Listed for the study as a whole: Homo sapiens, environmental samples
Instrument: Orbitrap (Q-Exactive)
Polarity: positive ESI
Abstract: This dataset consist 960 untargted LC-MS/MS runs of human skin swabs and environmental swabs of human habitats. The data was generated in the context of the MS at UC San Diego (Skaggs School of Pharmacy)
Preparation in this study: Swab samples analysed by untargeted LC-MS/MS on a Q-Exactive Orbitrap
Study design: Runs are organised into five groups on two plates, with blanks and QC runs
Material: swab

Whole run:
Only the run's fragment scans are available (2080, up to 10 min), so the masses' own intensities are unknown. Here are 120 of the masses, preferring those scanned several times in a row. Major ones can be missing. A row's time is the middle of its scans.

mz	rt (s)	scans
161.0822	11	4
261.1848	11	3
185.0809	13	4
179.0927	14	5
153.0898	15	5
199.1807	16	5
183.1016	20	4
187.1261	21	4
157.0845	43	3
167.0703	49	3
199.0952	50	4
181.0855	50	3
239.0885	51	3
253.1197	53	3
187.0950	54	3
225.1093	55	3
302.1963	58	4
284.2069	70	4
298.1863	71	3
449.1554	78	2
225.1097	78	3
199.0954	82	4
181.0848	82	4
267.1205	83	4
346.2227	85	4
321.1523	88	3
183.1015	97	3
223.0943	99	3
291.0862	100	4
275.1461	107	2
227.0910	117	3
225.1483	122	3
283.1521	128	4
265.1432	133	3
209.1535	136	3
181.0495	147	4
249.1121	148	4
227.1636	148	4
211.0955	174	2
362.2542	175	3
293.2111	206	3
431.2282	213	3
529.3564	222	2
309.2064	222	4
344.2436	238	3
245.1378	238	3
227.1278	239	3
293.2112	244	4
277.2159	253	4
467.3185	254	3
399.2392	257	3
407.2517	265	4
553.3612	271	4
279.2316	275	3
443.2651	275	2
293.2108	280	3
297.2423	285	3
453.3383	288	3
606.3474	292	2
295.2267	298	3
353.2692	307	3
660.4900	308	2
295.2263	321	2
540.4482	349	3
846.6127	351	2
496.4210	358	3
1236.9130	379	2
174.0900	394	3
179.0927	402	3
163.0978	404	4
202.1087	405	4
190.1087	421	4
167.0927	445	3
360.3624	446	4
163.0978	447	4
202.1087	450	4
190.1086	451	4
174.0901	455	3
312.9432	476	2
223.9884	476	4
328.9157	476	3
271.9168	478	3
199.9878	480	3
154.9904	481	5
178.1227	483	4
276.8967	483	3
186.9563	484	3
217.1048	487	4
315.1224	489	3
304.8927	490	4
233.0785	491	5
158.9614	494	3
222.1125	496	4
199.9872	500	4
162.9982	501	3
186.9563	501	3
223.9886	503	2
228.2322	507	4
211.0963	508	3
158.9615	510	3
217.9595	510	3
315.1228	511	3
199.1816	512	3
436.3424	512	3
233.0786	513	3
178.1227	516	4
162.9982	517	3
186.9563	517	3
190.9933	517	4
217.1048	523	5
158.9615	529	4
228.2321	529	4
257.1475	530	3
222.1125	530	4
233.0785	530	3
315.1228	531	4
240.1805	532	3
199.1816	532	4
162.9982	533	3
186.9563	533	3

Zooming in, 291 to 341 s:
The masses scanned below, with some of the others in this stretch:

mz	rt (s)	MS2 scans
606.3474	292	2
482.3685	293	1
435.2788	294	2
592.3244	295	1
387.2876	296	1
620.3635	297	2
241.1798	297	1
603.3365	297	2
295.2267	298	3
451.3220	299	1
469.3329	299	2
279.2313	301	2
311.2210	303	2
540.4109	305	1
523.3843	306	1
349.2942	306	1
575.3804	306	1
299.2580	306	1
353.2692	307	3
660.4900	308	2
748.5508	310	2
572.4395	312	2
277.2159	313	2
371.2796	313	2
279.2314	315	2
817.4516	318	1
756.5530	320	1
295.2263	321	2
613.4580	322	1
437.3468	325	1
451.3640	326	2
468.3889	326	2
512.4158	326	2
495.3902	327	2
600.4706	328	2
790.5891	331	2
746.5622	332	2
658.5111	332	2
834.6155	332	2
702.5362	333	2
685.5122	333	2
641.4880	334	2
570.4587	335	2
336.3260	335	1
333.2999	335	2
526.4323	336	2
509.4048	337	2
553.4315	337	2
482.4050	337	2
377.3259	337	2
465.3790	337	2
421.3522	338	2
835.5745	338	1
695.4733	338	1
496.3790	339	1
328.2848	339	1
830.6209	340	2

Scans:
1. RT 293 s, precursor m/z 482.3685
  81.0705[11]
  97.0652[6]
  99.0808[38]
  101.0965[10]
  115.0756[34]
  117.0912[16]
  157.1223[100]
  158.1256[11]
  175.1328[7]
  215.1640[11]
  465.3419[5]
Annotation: Ion C24H52NO8+, likely [M+NH4]+ of C24H48O8; structure open.
Fragment ions: 81.0705: C6H9+; 97.0652: C6H9O+; 99.0808: C6H11O+; 101.0965: C6H13O+; 115.0756: C6H11O2+; 117.0912: C6H13O2+; 157.1223: C9H17O2+; 175.1328: C9H19O3+; 215.1640: C12H23O3+; 465.3419: C24H49O8+ loss of NH3
Candidates for C24H48O8 [M+NH4]+, with the chance of each: 0.16 C=CCOCC(C)OCC(C)OCC(C)OCC(C)OCC(C)OCC(C)OCC(C)O (in silico); 0.05 1,5,9,13,17,21,25,29-octaoxacyclodotriacontane, C1COCCCOCCCOCCCOCCCOCCCOCCCOCCCOC1; 0.05 CCC(C)(C)C(=O)OCCCOCCCOCCCOCCCOCCCOCCCO; 0.74 none of these

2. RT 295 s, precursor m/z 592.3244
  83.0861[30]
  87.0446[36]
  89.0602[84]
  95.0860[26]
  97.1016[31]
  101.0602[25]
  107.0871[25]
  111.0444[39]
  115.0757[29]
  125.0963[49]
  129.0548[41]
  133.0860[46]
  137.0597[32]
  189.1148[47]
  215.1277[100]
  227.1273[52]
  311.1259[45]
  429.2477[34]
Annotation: Tentative formulas, best first: C28H51NO10P+, score 0.72; C33H47NNaO7+, score 0.10. The first would be C28H50NO10P as [M+H]+. Assuming C28H51NO10P+: peaks explained: 311.1259 C12H24O7P+, 227.1273 C12H19O4+, 215.1277 C11H19O4+, 137.0597 C8H9O2+, 129.0548 C6H9O3+, 125.0963 C8H13O+, 115.0757 C6H11O2+, 111.0444 C6H7O2+, 101.0602 C5H9O2+, 97.1016 C7H13+, 95.0860 C7H11+, 89.0602 C4H9O2+, 87.0446 C4H7O2+, 83.0861 C6H11+. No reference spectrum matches.

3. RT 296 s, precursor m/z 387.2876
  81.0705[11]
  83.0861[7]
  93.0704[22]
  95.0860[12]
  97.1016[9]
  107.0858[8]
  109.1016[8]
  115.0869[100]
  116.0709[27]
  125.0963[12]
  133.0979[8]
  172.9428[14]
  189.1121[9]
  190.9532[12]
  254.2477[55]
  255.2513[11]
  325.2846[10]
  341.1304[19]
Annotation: Ion C20H39N2O5+, likely [M+H]+ of C20H38N2O5; structure open.
Fragment ions: 81.0705: C6H9+; 83.0861: C6H11+; 93.0704: C7H9+; 95.0860: C7H11+; 97.1016: C7H13+; 107.0858: C8H11+; 109.1016: C8H13+; 115.0869: C5H11N2O+; 116.0709: C5H10NO2+; 125.0963: C8H13O+; 189.1121: C9H17O4+; 254.2477: C16H32NO+; 325.2846: C19H37N2O2+ loss of CH2O3
Candidates for C20H38N2O5 [M+H]+, with the chance of each: 0.10 NCCCC(NC(=O)CCCCCCCCCCCCCC(=O)O)C(=O)O (in silico); 0.06 2-(16-aminohexadecanoylamino)butanedioic acid, NCCCCCCCCCCCCCCCC(=O)NC(CC(=O)O)C(=O)O; 0.84 none of these

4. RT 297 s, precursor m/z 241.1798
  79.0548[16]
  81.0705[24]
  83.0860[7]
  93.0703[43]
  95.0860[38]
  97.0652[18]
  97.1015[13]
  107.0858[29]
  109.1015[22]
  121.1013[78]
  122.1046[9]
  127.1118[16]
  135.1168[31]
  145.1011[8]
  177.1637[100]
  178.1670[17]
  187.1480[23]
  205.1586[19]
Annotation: The ion is C14H25O3+.
Fragment ions: 79.0548: C6H7+; 81.0705: C6H9+; 83.0860: C6H11+; 93.0703: C7H9+; 95.0860: C7H11+; 97.0652: C6H9O+; 97.1015: C7H13+; 107.0858: C8H11+; 109.1015: C8H13+; 121.1013: C9H13+; 127.1118: C8H15O+; 135.1168: C10H15+; 145.1011: C11H13+; 177.1637: C13H21+ loss of CH2O2 + H2O; 187.1480: C14H19+ loss of 3 H2O; 205.1586: C14H21O+ loss of 2 H2O

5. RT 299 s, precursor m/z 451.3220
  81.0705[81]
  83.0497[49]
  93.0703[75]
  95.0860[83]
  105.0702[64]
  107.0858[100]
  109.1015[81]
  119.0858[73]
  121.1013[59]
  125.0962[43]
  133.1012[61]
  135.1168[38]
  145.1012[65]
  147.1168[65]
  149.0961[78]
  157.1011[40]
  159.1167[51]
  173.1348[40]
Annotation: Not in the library, but it fragments like a known compound (CC1(C(=O)O)CCC2(C)CCC3(C)C(=C2C1)CC(=O)C1C2(C)CCC(=O)C(C)(C)C2CCC13C) offset by -18.0106 = -H2O. 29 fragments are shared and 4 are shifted. That gives C30H43O3+. Probably water lost: an anhydro form, or an in-source dehydration ion of the same compound; the site is not known. Treat the relationship as a lead only.
Fragment ions: 81.0705: C6H9+; 83.0497: C5H7O+; 93.0703: C7H9+; 95.0860: C7H11+; 105.0702: C8H9+; 107.0858: C8H11+; 109.1015: C8H13+; 119.0858: C9H11+; 121.1013: C9H13+; 135.1168: C10H15+; 145.1012: C11H13+; 147.1168: C11H15+; 149.0961: C10H13O+; 157.1011: C12H13+; 159.1167: C12H15+

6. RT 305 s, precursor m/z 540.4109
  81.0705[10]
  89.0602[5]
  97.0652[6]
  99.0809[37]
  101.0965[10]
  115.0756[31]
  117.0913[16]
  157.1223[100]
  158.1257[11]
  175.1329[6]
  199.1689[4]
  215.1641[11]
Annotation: Ion C27H58NO9+, likely [M+NH4]+ of C27H54O9; structure open. Likely class: Organooxygen compounds.
Fragment ions: 81.0705: C6H9+; 89.0602: C4H9O2+; 97.0652: C6H9O+; 99.0809: C6H11O+; 101.0965: C6H13O+; 115.0756: C6H11O2+; 117.0913: C6H13O2+; 157.1223: C9H17O2+; 175.1329: C9H19O3+; 199.1689: C12H23O2+; 215.1641: C12H23O3+
Candidates for C27H54O9 [M+NH4]+, with the chance of each: 0.20 C=CCOCC(C)OCC(C)OCC(C)OCC(C)OCC(C)OCC(C)OCC(C)OCC(C)O (in silico); 0.80 none of these

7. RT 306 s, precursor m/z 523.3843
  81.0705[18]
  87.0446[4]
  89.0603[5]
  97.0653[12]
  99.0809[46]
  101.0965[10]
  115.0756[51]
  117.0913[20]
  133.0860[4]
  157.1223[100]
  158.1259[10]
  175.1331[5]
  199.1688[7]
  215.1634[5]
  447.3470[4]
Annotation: Appears at about the same time as scan 6, and the two masses fit one molecule, C27H54O9, as [M+NH4]+ there and [M+H]+ here. The ion is then C27H55O9+.
Fragment ions: 81.0705: C6H9+; 87.0446: C4H7O2+; 89.0603: C4H9O2+; 97.0653: C6H9O+; 99.0809: C6H11O+; 101.0965: C6H13O+; 115.0756: C6H11O2+; 117.0913: C6H13O2+; 157.1223: C9H17O2+; 175.1331: C9H19O3+; 199.1688: C12H23O2+

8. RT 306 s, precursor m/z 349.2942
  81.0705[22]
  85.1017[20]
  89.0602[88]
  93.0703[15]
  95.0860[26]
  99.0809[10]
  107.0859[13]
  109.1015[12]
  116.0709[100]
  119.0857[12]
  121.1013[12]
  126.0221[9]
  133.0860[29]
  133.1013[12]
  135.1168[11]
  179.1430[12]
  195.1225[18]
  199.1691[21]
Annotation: Ion C19H41O5+, likely [M+H]+ of C19H40O5; structure open. Likely class: Organooxygen compounds. This scan alone may not settle the call.
Fragment ions: 81.0705: C6H9+; 85.1017: C6H13+; 93.0703: C7H9+; 95.0860: C7H11+; 99.0809: C6H11O+; 107.0859: C8H11+; 109.1015: C8H13+; 119.0857: C9H11+; 121.1013: C9H13+; 135.1168: C10H15+; 179.1430: C12H19O+; 195.1225: C8H19O5+

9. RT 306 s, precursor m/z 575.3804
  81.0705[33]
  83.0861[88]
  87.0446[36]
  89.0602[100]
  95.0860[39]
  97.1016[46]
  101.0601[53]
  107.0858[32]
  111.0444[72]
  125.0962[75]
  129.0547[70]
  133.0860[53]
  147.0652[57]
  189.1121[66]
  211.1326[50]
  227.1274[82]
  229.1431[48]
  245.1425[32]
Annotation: Small ions: 129.0547 C6H9O3+, 125.0962 C8H13O+, 111.0444 C6H7O2+, 107.0858 C8H11+, 101.0601 C5H9O2+, 97.1016 C7H13+, 95.0860 C7H11+, 89.0602 C4H9O2+, 87.0446 C4H7O2+, 83.0861 C6H11+, 81.0705 C6H9+. Tentative formulas, best first: C30H55O10+, score 0.31. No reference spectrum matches.

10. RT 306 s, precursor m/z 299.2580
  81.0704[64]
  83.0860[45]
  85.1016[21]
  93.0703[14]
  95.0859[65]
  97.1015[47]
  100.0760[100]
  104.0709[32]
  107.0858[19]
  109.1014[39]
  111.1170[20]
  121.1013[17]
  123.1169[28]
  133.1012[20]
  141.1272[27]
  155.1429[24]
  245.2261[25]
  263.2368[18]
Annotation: Ion C18H35O3+, likely [M+H]+ of C18H34O3; structure open.
Fragment ions: 81.0704: C6H9+; 83.0860: C6H11+; 85.1016: C6H13+; 93.0703: C7H9+; 95.0859: C7H11+; 97.1015: C7H13+; 107.0858: C8H11+; 109.1014: C8H13+; 111.1170: C8H15+; 121.1013: C9H13+; 123.1169: C9H15+; 141.1272: C9H17O+; 155.1429: C10H19O+; 245.2261: C18H29+ loss of 3 H2O; 263.2368: C18H31O+ loss of 2 H2O
Candidates for C18H34O3 [M+H]+, with the chance of each: 0.22 FA 18:1+1O, CCCCCCCCC1OC1CCCCCCCC(=O)O; 0.78 none of these

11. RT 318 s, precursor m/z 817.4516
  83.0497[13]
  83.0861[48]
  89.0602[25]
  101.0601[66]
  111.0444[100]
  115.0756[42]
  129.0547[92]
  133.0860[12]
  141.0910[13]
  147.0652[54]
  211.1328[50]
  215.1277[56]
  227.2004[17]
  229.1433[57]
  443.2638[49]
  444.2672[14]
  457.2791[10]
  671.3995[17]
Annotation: Small ions: 141.0910 C8H13O2+, 129.0547 C6H9O3+, 115.0756 C6H11O2+, 111.0444 C6H7O2+, 101.0601 C5H9O2+, 89.0602 C4H9O2+, 83.0861 C6H11+, 83.0497 C5H7O+. No confident formula. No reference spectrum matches.

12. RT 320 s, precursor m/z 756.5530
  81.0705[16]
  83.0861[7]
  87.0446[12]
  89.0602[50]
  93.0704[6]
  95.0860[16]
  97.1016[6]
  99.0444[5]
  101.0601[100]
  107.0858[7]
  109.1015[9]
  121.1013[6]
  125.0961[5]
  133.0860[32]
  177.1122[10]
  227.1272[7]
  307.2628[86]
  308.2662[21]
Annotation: Small ions: 125.0961 C8H13O+, 121.1013 C9H13+, 109.1015 C8H13+, 107.0858 C8H11+, 101.0601 C5H9O2+, 99.0444 C5H7O2+, 97.1016 C7H13+, 95.0860 C7H11+, 93.0704 C7H9+, 89.0602 C4H9O2+, 87.0446 C4H7O2+, 83.0861 C6H11+, 81.0705 C6H9+. No confident formula. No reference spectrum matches.

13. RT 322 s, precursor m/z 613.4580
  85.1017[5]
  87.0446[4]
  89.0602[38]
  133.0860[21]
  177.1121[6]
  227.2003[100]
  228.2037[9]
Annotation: Small ions: 89.0602 C4H9O2+. No confident formula. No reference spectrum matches.

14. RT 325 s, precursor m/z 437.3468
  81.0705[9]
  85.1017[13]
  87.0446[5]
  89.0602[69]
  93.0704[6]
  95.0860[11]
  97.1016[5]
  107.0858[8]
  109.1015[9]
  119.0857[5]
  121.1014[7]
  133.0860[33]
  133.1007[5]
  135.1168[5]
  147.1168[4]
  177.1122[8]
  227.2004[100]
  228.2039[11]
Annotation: Ion C23H49O7+, likely [M+H]+ of C23H48O7; structure open.
Fragment ions: 81.0705: C6H9+; 85.1017: C6H13+; 87.0446: C4H7O2+; 89.0602: C4H9O2+; 93.0704: C7H9+; 95.0860: C7H11+; 97.1016: C7H13+; 107.0858: C8H11+; 109.1015: C8H13+; 119.0857: C9H11+; 121.1014: C9H13+; 135.1168: C10H15+; 147.1168: C11H15+; 177.1122: C8H17O4+; 227.2004: C14H27O2+
Candidates for C23H48O7 [M+H]+, with the chance of each: 0.49 CCCCCCCCCCCOCCOCCOCCOCCOCCOCCO; 0.51 none of these

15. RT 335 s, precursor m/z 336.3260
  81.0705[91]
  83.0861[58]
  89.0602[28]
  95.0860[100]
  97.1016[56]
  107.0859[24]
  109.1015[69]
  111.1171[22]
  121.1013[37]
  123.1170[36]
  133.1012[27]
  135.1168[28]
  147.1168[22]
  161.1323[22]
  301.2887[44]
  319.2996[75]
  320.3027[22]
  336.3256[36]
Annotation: Ion C22H42NO+, likely [M+H]+ of C22H41NO; structure open.
Fragment ions: 81.0705: C6H9+; 83.0861: C6H11+; 95.0860: C7H11+; 97.1016: C7H13+; 107.0859: C8H11+; 109.1015: C8H13+; 111.1171: C8H15+; 121.1013: C9H13+; 123.1170: C9H15+; 135.1168: C10H15+; 147.1168: C11H15+; 161.1323: C12H17+; 301.2887: C22H37+ loss of H2O + NH3; 319.2996: C22H39O+ loss of NH3; 336.3256: C22H42NO+ (precursor)

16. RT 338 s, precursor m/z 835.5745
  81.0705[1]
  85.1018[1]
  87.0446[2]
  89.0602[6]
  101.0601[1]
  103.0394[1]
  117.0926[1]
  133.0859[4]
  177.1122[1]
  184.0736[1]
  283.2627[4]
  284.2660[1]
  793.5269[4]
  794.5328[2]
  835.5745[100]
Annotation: Ion C42H84NaO14+, likely [M+Na]+ of C42H84O14; structure open. Another ion of the same compound would help confirm this.
Fragment ions: 81.0705: C6H9+; 85.1018: C6H13+; 87.0446: C4H7O2+; 89.0602: C4H9O2+; 101.0601: C5H9O2+; 103.0394: C4H7O3+; 177.1122: C8H17O4+; 283.2627: C18H35O2+; 793.5269: C39H78NaO14+ loss of C3H6; 835.5745: C42H84NaO14+ (precursor)

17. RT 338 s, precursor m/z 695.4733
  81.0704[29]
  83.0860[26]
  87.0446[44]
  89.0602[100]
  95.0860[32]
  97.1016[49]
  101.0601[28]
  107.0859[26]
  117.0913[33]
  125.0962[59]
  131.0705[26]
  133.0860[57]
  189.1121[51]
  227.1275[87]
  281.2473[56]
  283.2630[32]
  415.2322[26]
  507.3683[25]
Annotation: Best ion formula, uncertain: C39H67O10+.
Fragment ions: 81.0704: C6H9+; 83.0860: C6H11+; 87.0446: C4H7O2+; 95.0860: C7H11+; 97.1016: C7H13+; 101.0601: C5H9O2+; 107.0859: C8H11+; 117.0913: C6H13O2+; 125.0962: C8H13O+; 131.0705: C6H11O3+; 189.1121: C9H17O4+; 227.1275: C12H19O4+; 281.2473: C18H33O2+; 283.2630: C18H35O2+; 415.2322: C21H35O8+; 507.3683: C30H51O6+

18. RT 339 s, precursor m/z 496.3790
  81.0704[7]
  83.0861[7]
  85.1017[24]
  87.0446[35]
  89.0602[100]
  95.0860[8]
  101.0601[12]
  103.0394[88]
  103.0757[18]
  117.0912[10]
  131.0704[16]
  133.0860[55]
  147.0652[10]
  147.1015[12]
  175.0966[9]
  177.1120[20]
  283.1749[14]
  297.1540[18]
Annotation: Best ion formula, uncertain: C32H50NO3+. Another ion of the same compound would help confirm this.
Fragment ions: 81.0704: C6H9+; 83.0861: C6H11+; 85.1017: C6H13+; 87.0446: C4H7O2+; 95.0860: C7H11+; 101.0601: C5H9O2+; 103.0394: C4H7O3+; 103.0757: C5H11O2+; 117.0912: C6H13O2+; 131.0704: C6H11O3+; 147.1015: C7H15O3+

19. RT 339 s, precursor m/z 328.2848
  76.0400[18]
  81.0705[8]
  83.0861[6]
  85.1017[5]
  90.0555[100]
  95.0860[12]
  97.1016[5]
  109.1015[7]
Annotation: Ion C19H38NO3+, likely [M+H]+ of C19H37NO3; structure open. Likely class: Carboxylic acids and derivatives.
Fragment ions: 76.0400: C2H6NO2+; 81.0705: C6H9+; 83.0861: C6H11+; 85.1017: C6H13+; 90.0555: C3H8NO2+; 95.0860: C7H11+; 97.1016: C7H13+; 109.1015: C8H13+

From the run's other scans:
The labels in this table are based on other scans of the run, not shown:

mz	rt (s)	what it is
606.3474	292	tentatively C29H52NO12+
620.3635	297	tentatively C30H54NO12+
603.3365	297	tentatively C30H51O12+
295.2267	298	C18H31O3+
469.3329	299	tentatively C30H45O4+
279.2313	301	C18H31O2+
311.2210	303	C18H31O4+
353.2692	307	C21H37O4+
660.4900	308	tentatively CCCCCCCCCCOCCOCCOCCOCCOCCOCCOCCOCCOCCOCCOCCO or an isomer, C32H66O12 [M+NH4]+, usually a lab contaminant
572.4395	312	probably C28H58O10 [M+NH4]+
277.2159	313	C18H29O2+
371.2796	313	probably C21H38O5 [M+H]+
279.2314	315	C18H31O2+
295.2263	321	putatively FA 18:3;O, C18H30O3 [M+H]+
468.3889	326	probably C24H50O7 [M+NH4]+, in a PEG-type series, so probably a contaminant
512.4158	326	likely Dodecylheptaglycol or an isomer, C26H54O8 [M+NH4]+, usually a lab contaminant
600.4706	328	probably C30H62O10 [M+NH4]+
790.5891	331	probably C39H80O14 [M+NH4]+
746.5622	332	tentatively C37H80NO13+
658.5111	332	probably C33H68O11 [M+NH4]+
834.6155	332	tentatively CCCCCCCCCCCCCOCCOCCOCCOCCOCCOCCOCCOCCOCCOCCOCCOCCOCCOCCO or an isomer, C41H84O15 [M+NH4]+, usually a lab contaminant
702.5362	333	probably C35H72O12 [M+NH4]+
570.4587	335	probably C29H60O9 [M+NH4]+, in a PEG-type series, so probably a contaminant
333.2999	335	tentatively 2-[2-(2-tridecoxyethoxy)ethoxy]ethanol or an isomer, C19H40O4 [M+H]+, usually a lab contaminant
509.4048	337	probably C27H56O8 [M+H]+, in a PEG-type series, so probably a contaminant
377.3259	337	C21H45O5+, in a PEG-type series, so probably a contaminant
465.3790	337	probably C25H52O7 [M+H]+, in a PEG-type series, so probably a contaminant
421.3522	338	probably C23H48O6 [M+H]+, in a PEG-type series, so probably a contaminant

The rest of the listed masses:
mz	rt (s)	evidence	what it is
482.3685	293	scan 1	probably C24H48O8 [M+NH4]+
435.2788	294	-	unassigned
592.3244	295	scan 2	unassigned
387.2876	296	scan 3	probably C20H38N2O5 [M+H]+
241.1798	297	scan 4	C14H25O3+
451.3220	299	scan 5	C30H43O3+
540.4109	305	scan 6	probably C27H54O9 [M+NH4]+
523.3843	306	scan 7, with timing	probably [M+H]+ of the molecule that gives 540.4109 (C27H54O9)
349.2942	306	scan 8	probably C19H40O5 [M+H]+
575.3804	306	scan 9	unassigned
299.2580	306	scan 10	probably C18H34O3 [M+H]+
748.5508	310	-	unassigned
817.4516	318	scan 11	unassigned
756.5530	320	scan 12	unassigned
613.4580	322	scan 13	unassigned
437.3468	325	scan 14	probably C23H48O7 [M+H]+
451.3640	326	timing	probably [M+H]+ of the molecule that gives 468.3889 (C24H50O7), in a PEG-type series, so probably a contaminant
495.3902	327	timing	probably [M+H]+ of the molecule that gives 512.4158 (likely Dodecylheptaglycol or an isomer), usually a lab contaminant
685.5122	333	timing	probably [M+H]+ of the molecule that gives 702.5362 (C35H72O12)
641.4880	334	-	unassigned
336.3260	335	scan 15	probably C22H41NO [M+H]+
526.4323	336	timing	probably [M+NH4]+ of the molecule that gives 509.4048 (C27H56O8), in a PEG-type series, so probably a contaminant
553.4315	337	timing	probably [M+H]+ of the molecule that gives 570.4587 (C29H60O9), in a PEG-type series, so probably a contaminant
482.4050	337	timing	probably [M+NH4]+ of the molecule that gives 465.3790 (C25H52O7), in a PEG-type series, so probably a contaminant
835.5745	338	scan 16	probably C42H84O14 [M+Na]+
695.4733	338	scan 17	tentatively C39H67O10+
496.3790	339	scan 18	tentatively C32H50NO3+
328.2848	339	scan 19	probably C19H37NO3 [M+H]+
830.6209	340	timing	probably [M+NH4]+ of the molecule that gives 835.5745 (C42H84O14)

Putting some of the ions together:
- At 305 s, 2 masses probably come from one molecule, C27H54O9: 540.4109 [M+NH4]+ and 523.3843 [M+H]+.
- At 326 s, 2 masses probably come from one molecule, C24H50O7, in a PEG-type series, so probably a contaminant: 468.3889 [M+NH4]+ and 451.3640 [M+H]+.
- At 326 s, 2 masses probably come from one molecule, likely Dodecylheptaglycol or an isomer (C26H54O8), usually a lab contaminant: 512.4158 [M+NH4]+ and 495.3902 [M+H]+.
- At 333 s, 2 masses probably come from one molecule, C35H72O12: 702.5362 [M+NH4]+ and 685.5122 [M+H]+.
- At 335 s, 2 masses probably come from one molecule, C29H60O9, in a PEG-type series, so probably a contaminant: 570.4587 [M+NH4]+ and 553.4315 [M+H]+.
- At 337 s, 2 masses probably come from one molecule, C27H56O8, in a PEG-type series, so probably a contaminant: 509.4048 [M+H]+ and 526.4323 [M+NH4]+.
- At 337 s, 2 masses probably come from one molecule, C25H52O7, in a PEG-type series, so probably a contaminant: 465.3790 [M+H]+ and 482.4050 [M+NH4]+.
- At 338 s, 2 masses probably come from one molecule, C42H84O14: 835.5745 [M+Na]+ and 830.6209 [M+NH4]+.